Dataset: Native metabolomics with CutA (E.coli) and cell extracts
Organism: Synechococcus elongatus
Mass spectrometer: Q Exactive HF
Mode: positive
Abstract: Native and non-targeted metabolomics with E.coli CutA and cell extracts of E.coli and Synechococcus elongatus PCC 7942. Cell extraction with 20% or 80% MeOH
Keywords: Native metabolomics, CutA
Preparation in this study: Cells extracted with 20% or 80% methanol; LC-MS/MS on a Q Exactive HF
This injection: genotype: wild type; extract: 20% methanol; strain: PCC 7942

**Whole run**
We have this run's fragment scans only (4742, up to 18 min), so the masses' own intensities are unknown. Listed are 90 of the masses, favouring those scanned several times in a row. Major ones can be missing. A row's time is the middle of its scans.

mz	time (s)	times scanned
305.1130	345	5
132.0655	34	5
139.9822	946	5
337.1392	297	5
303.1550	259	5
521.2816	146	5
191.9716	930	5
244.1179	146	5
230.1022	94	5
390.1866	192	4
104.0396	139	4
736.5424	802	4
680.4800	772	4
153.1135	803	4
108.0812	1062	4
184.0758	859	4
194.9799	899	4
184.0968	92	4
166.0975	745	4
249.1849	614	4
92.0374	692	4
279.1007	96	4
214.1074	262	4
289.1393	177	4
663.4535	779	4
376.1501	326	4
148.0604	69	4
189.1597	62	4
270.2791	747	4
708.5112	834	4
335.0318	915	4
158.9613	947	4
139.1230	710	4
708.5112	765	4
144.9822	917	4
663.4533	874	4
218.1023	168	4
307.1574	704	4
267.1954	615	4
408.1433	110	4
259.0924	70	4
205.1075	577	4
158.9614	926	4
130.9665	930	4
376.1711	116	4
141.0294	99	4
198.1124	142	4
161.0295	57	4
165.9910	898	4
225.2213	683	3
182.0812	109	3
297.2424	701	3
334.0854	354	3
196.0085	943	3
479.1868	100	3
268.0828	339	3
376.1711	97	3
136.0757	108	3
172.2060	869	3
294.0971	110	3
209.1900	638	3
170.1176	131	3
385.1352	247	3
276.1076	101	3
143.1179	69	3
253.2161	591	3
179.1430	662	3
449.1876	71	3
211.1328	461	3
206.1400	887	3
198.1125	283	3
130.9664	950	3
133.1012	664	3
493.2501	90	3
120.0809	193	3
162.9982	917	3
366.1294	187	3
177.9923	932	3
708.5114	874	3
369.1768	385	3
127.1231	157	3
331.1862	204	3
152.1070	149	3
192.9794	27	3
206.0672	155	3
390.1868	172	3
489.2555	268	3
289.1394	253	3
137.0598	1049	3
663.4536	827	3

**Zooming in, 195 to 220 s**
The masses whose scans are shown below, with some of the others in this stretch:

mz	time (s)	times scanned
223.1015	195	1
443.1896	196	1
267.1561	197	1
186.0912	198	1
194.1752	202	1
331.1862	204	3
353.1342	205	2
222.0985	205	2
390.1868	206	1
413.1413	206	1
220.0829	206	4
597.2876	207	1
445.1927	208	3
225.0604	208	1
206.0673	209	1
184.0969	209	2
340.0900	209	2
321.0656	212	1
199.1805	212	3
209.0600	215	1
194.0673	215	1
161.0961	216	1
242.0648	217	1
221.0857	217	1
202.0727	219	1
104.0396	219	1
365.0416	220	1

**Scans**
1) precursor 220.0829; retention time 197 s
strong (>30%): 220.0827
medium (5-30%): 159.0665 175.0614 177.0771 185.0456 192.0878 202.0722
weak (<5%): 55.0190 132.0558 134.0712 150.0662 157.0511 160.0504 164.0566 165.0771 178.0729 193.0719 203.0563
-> [M+H]+ of C9H9N5O2; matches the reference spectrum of CCC(=O)c1cnc2[nH]c(N)nc(=O)c2n1.
Peak assignments: 132.0558 = C7H6N3+ loss of C2H4N2O2 | 134.0712 = C7H8N3+ loss of C2H2N2O2 | 150.0662 = C7H8N3O+ loss of C2H2N2O | 157.0511 = C8H5N4+ loss of CH5NO2 | 159.0665 = C8H7N4+ loss of CH3NO2 | 160.0504 = C8H6N3O+ loss of CH4N2O | 164.0566 = C6H6N5O+ (piece *c1cnc2[nH]c(N)nc(=O)c2n1) | 165.0771 = C7H9N4O+ loss of C2HNO | 175.0614 = C8H7N4O+ loss of CH3NO | 177.0771 = C8H9N4O+ loss of HNCO | 178.0729 = C7H8N5O+ loss of C2H2O | 185.0456 = C9H5N4O+ loss of H2O + NH3 | 192.0878 = C8H10N5O+ loss of CO | 193.0719 = C8H9N4O2+ loss of HCN | 202.0722 = C9H8N5O+ loss of H2O | 203.0563 = C9H7N4O2+ loss of NH3 | 220.0827 = C9H10N5O2+ precursor

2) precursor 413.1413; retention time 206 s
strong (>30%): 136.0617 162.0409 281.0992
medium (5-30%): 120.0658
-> N6-Threonylcarbamoyladenosine, CC(O)C(NC(=O)Nc1ncnc2c1ncn2C1OC(CO)C(O)C1O)C(=O)O or a close isomer (C15H20N6O8, [M+H]+). Class: Purine nucleosides.
Peak assignments: 120.0658 = C4H10NO3+ | 136.0617 = C5H6N5+ | 281.0992 = C10H13N6O4+
Chance of each structure for C15H20N6O8 [M+H]+: N6-Threonylcarbamoyladenosine, CC(O)C(NC(=O)Nc1ncnc2c1ncn2C1OC(CO)C(O)C1O)C(=O)O: 0.38 | something else: 0.62

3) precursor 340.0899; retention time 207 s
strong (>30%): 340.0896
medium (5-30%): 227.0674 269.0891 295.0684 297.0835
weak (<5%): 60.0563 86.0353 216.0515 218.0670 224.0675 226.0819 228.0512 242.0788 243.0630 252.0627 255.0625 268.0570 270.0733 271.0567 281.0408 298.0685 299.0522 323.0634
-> Precursor loses NH3 to 323.0634, HNCO to 297.0835, CH3NO to 295.0684.

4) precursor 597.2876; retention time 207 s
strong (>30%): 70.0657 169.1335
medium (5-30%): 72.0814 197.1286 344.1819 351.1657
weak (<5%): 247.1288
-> Ion C26H41N6O10+, likely [M+H]+ of C26H40N6O10; structure open. Class: Polypeptides.
Peak assignments: 70.0657 = C4H8N+ | 72.0814 = C4H10N+ | 169.1335 = C9H17N2O+ | 197.1286 = C10H17N2O2+ | 247.1288 = C10H19N2O5+ | 344.1819 = C15H26N3O6+ | 351.1657 = C15H27O9+

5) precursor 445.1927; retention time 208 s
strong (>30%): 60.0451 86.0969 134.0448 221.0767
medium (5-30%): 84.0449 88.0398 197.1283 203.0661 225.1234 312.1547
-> Ion C18H29N4O9+, likely [M+H]+ of C18H28N4O9; structure open. Class: Polypeptides.
Peak assignments: 60.0451 = C2H6NO+ | 84.0449 = C4H6NO+ | 86.0969 = C5H12N+ | 88.0398 = C3H6NO2+ | 134.0448 = C4H8NO4+ | 197.1283 = C10H17N2O2+ | 203.0661 = C7H11N2O5+ | 221.0767 = C7H13N2O6+ | 225.1234 = C11H17N2O3+
Chance of each structure for C18H28N4O9 [M+H]+: CC(C)CC(NC(=O)C1CCC(=O)N1)C(=O)NC(CO)C(=O)NC(CC(=O)O)C(=O)O (in silico): 0.17 | CCC(C)C(NC(=O)C1CCC(=O)N1)C(=O)NC(CO)C(=O)NC(CC(=O)O)C(=O)O (in silico): 0.03 | something else: 0.80

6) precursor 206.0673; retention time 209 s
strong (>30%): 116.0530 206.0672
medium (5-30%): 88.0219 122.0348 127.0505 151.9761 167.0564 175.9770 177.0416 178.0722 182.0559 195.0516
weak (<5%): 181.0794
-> Precursor loses CO to 178.0722. By mass alone: 127.0505 C5H7N2O2+, 122.0348 C5H4N3O+.

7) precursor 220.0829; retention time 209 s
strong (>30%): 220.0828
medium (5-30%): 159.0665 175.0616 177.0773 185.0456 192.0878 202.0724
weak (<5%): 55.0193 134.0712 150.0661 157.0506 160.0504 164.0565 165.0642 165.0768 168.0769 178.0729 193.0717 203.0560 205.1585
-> C9H9N5O2, [M+H]+, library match (level 2). SMILES c12nc(C(=O)CC)cnc1[nH]c(N)nc2=O.
Peak assignments: 134.0712 = C7H8N3+ loss of C2H2N2O2 | 150.0661 = C7H8N3O+ loss of C2H2N2O | 157.0506 = C8H5N4+ loss of CH5NO2 | 159.0665 = C8H7N4+ loss of CH3NO2 | 160.0504 = C8H6N3O+ loss of CH4N2O | 164.0565 = C6H6N5O+ (piece *c1cnc2[nH]c(N)nc(=O)c2n1) | 165.0768 = C7H9N4O+ loss of C2HNO | 175.0616 = C8H7N4O+ loss of CH3NO | 177.0773 = C8H9N4O+ loss of HNCO | 178.0729 = C7H8N5O+ loss of C2H2O | 185.0456 = C9H5N4O+ loss of H2O + NH3 | 192.0878 = C8H10N5O+ loss of CO | 193.0717 = C8H9N4O2+ loss of HCN | 202.0724 = C9H8N5O+ loss of H2O | 203.0560 = C9H7N4O2+ loss of NH3 | 220.0828 = C9H10N5O2+ precursor

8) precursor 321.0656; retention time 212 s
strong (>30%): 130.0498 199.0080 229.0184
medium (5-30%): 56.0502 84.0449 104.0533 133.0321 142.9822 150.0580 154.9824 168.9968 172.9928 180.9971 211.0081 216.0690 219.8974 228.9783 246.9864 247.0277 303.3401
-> By mass alone: 84.0449 C4H6NO+.

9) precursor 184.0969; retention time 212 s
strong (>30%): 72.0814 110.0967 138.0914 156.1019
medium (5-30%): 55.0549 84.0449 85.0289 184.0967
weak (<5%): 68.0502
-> The ion is C9H14NO3+. Class: Carboxylic acids and derivatives.
Peak assignments: 55.0549 = C4H7+ | 68.0502 = C4H6N+ | 72.0814 = C4H10N+ | 84.0449 = C4H6NO+ | 85.0289 = C4H5O2+ loss of C5H9NO | 110.0967 = C7H12N+ loss of C2H2O3 | 138.0914 = C8H12NO+ loss of CH2O2 | 156.1019 = C8H14NO2+ loss of CO | 184.0967 = C9H14NO3+ precursor

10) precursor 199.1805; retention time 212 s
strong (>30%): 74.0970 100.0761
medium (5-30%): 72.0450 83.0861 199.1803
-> Ion C11H23N2O+, likely [M+H]+ of C11H22N2O; structure open. Class: Organic carbonic acids and derivatives.
Peak assignments: 72.0450 = C3H6NO+ | 74.0970 = C4H12N+ | 83.0861 = C6H11+ | 100.0761 = C5H10NO+ loss of C6H13N | 199.1803 = C11H23N2O+ precursor
Chance of each structure for C11H22N2O [M+H]+: 3-cyclohexyl-1,1-diethylurea, CCN(CC)C(=O)NC1CCCCC1: 0.20 | something else: 0.80

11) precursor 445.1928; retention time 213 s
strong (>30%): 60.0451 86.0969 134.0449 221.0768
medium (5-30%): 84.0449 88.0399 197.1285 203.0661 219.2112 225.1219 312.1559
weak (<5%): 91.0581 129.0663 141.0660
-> Ion C18H29N4O9+, likely [M+H]+ of C18H28N4O9; structure open. Class: Polypeptides.
Peak assignments: 60.0451 = C2H6NO+ | 84.0449 = C4H6NO+ | 86.0969 = C5H12N+ | 88.0399 = C3H6NO2+ | 129.0663 = C5H9N2O2+ | 134.0449 = C4H8NO4+ | 141.0660 = C6H9N2O2+ | 197.1285 = C10H17N2O2+ | 203.0661 = C7H11N2O5+ | 219.2112 = C16H27+ | 221.0768 = C7H13N2O6+ | 312.1559 = C14H22N3O5+
Chance of each structure for C18H28N4O9 [M+H]+: CC(C)CC(NC(=O)C1CCC(=O)N1)C(=O)NC(CO)C(=O)NC(CC(=O)O)C(=O)O (in silico): 0.17 | CCC(C)C(NC(=O)C1CCC(=O)N1)C(=O)NC(CO)C(=O)NC(CC(=O)O)C(=O)O (in silico): 0.03 | something else: 0.80

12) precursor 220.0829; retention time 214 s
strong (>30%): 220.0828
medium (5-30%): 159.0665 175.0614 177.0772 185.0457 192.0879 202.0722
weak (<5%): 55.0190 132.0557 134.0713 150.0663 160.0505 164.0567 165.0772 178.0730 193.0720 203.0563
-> C9H9N5O2, [M+H]+, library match (level 2). SMILES CCC(=O)c1cnc2[nH]c(N)nc(=O)c2n1.
Peak assignments: 132.0557 = C7H6N3+ loss of C2H4N2O2 | 134.0713 = C7H8N3+ loss of C2H2N2O2 | 150.0663 = C7H8N3O+ loss of C2H2N2O | 159.0665 = C8H7N4+ loss of CH3NO2 | 160.0505 = C8H6N3O+ loss of CH4N2O | 164.0567 = C6H6N5O+ (piece *c1cnc2[nH]c(N)nc(=O)c2n1) | 165.0772 = C7H9N4O+ loss of C2HNO | 175.0614 = C8H7N4O+ loss of CH3NO | 177.0772 = C8H9N4O+ loss of HNCO | 178.0730 = C7H8N5O+ loss of C2H2O | 185.0457 = C9H5N4O+ loss of H2O + NH3 | 192.0879 = C8H10N5O+ loss of CO | 193.0720 = C8H9N4O2+ loss of HCN | 202.0722 = C9H8N5O+ loss of H2O | 203.0563 = C9H7N4O2+ loss of NH3 | 220.0828 = C9H10N5O2+ precursor

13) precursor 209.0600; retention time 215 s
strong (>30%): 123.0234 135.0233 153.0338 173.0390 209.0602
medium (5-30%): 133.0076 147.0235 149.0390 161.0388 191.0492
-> Level 4: C14H9O2+.

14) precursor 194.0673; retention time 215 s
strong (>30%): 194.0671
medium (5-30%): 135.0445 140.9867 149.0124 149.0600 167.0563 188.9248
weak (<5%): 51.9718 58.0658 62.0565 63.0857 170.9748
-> Best ion formula, uncertain: C7H8N5O2+. The call may need more than this one scan.

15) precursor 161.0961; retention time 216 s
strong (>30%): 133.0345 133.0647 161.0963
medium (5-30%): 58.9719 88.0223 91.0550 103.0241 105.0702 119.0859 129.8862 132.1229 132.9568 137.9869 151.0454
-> The ion is C11H13O+.
Peak assignments: 91.0550 = C7H7+ loss of C4H6O | 105.0702 = C8H9+ loss of C3H4O | 119.0859 = C9H11+ loss of C2H2O | 133.0647 = C9H9O+ loss of C2H4 | 161.0963 = C11H13O+ precursor
Chance of each structure: Ethyl 3-phenylpropionate, CCOC(=O)CCc1ccccc1 as [M+H-H2O]+: 0.32 | 3-(4-ethylphenyl)propanoic Acid, CCc1ccc(CCC(=O)O)cc1 as [M+H-H2O]+: 0.04 | 1-(4-ethylphenyl)prop-2-en-1-one, C=CC(=O)c1ccc(CC)cc1 as [M+H]+: 0.04 | something else: 0.60

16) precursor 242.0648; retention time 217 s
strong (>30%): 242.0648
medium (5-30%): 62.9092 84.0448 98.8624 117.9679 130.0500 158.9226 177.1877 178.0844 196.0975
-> The ion is C9H9N5NaO2+. This ion alone may not settle the call.

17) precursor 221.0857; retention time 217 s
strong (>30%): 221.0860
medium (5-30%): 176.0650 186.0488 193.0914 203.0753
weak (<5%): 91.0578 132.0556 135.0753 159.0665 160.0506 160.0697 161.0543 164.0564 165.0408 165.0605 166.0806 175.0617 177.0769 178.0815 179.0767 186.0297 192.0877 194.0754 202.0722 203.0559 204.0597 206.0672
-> The ion is C9H10N5O2+. The selected precursor is its M+1 isotope peak.

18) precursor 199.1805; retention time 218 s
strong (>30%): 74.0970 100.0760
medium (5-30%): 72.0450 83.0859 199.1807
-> Ion C11H23N2O+, likely [M+H]+ of C11H22N2O; structure open. Class: Organic carbonic acids and derivatives.
Peak assignments: 72.0450 = C3H6NO+ | 74.0970 = C4H12N+ | 83.0859 = C6H11+ | 100.0760 = C5H10NO+ loss of C6H13N | 199.1807 = C11H23N2O+ precursor
Chance of each structure for C11H22N2O [M+H]+: 3-cyclohexyl-1,1-diethylurea, CCN(CC)C(=O)NC1CCCCC1: 0.20 | something else: 0.80

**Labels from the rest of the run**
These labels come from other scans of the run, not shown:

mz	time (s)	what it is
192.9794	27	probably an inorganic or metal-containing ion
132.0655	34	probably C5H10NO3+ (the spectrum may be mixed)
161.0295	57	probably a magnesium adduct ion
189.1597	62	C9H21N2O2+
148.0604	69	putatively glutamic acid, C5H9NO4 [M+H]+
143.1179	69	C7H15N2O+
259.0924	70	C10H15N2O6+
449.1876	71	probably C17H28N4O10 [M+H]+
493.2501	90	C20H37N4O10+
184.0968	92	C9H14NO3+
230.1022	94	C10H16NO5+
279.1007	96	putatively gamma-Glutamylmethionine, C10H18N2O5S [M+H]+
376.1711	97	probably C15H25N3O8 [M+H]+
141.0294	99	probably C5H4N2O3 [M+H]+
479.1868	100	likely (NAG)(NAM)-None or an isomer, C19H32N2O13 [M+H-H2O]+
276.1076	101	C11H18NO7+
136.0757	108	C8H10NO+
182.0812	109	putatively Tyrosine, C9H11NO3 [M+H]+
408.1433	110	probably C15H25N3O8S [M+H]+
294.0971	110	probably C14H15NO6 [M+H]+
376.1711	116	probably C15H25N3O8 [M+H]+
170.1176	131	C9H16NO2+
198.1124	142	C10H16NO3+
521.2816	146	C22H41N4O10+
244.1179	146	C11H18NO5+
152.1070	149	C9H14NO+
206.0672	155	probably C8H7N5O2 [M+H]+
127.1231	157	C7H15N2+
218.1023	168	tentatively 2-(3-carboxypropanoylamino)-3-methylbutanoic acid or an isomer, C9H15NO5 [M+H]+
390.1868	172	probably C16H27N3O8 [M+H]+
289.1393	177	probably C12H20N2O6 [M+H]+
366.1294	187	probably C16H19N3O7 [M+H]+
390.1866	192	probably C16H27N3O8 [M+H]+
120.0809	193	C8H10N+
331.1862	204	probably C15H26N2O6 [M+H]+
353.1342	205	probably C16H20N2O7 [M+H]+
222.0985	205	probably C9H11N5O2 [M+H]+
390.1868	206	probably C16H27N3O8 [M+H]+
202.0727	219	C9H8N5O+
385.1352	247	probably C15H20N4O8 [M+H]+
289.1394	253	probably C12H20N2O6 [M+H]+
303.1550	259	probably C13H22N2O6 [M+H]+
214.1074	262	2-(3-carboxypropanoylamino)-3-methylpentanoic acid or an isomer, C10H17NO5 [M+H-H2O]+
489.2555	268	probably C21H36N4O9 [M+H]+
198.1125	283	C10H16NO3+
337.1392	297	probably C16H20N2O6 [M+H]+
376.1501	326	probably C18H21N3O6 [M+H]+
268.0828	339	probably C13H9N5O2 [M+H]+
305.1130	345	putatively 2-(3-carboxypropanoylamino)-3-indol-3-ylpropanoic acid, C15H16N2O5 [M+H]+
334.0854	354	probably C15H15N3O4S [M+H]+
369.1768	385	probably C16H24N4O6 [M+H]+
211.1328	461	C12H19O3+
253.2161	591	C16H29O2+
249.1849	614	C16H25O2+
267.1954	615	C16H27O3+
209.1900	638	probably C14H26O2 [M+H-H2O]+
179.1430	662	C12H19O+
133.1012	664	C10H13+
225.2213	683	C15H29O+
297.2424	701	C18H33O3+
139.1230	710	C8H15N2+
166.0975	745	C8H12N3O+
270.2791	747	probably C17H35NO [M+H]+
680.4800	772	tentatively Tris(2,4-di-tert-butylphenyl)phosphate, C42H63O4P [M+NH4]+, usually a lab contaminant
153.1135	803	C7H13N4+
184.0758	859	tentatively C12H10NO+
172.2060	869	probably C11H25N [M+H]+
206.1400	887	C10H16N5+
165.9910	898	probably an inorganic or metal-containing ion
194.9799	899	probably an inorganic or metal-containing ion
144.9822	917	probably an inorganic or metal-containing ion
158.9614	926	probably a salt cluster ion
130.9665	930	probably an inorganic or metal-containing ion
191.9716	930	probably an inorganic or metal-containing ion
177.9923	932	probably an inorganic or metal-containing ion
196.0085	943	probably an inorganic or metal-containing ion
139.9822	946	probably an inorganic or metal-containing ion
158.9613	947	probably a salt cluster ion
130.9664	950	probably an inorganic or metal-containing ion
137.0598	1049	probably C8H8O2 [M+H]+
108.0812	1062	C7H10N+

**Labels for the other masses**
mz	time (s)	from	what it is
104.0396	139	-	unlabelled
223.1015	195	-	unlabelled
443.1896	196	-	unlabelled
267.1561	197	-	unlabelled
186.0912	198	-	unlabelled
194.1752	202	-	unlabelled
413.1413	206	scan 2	N6-Threonylcarbamoyladenosine or an isomer, C15H20N6O8 [M+H]+
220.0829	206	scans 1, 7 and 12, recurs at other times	putatively CCC(=O)c1cnc2[nH]c(N)nc(=O)c2n1, C9H9N5O2 [M+H]+ (perhaps background, or a peak's tail)
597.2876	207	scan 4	probably C26H40N6O10 [M+H]+
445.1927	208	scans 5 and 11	probably C18H28N4O9 [M+H]+
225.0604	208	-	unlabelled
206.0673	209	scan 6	unlabelled
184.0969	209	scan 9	C9H14NO3+
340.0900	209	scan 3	unlabelled
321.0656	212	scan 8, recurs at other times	unlabelled (perhaps background, or a peak's tail)
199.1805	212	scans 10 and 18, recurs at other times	probably C11H22N2O [M+H]+ (perhaps background, or a peak's tail)
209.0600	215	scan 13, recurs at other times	C14H9O2+ (perhaps background, or a peak's tail)
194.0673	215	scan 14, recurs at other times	tentatively C7H8N5O2+ (perhaps background, or a peak's tail)
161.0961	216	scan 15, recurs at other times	C11H13O+ (perhaps background, or a peak's tail)
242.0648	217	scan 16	probably C9H9N5NaO2+
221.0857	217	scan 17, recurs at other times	perhaps an isotope peak of C9H10N5O2+ (perhaps background, or a peak's tail)
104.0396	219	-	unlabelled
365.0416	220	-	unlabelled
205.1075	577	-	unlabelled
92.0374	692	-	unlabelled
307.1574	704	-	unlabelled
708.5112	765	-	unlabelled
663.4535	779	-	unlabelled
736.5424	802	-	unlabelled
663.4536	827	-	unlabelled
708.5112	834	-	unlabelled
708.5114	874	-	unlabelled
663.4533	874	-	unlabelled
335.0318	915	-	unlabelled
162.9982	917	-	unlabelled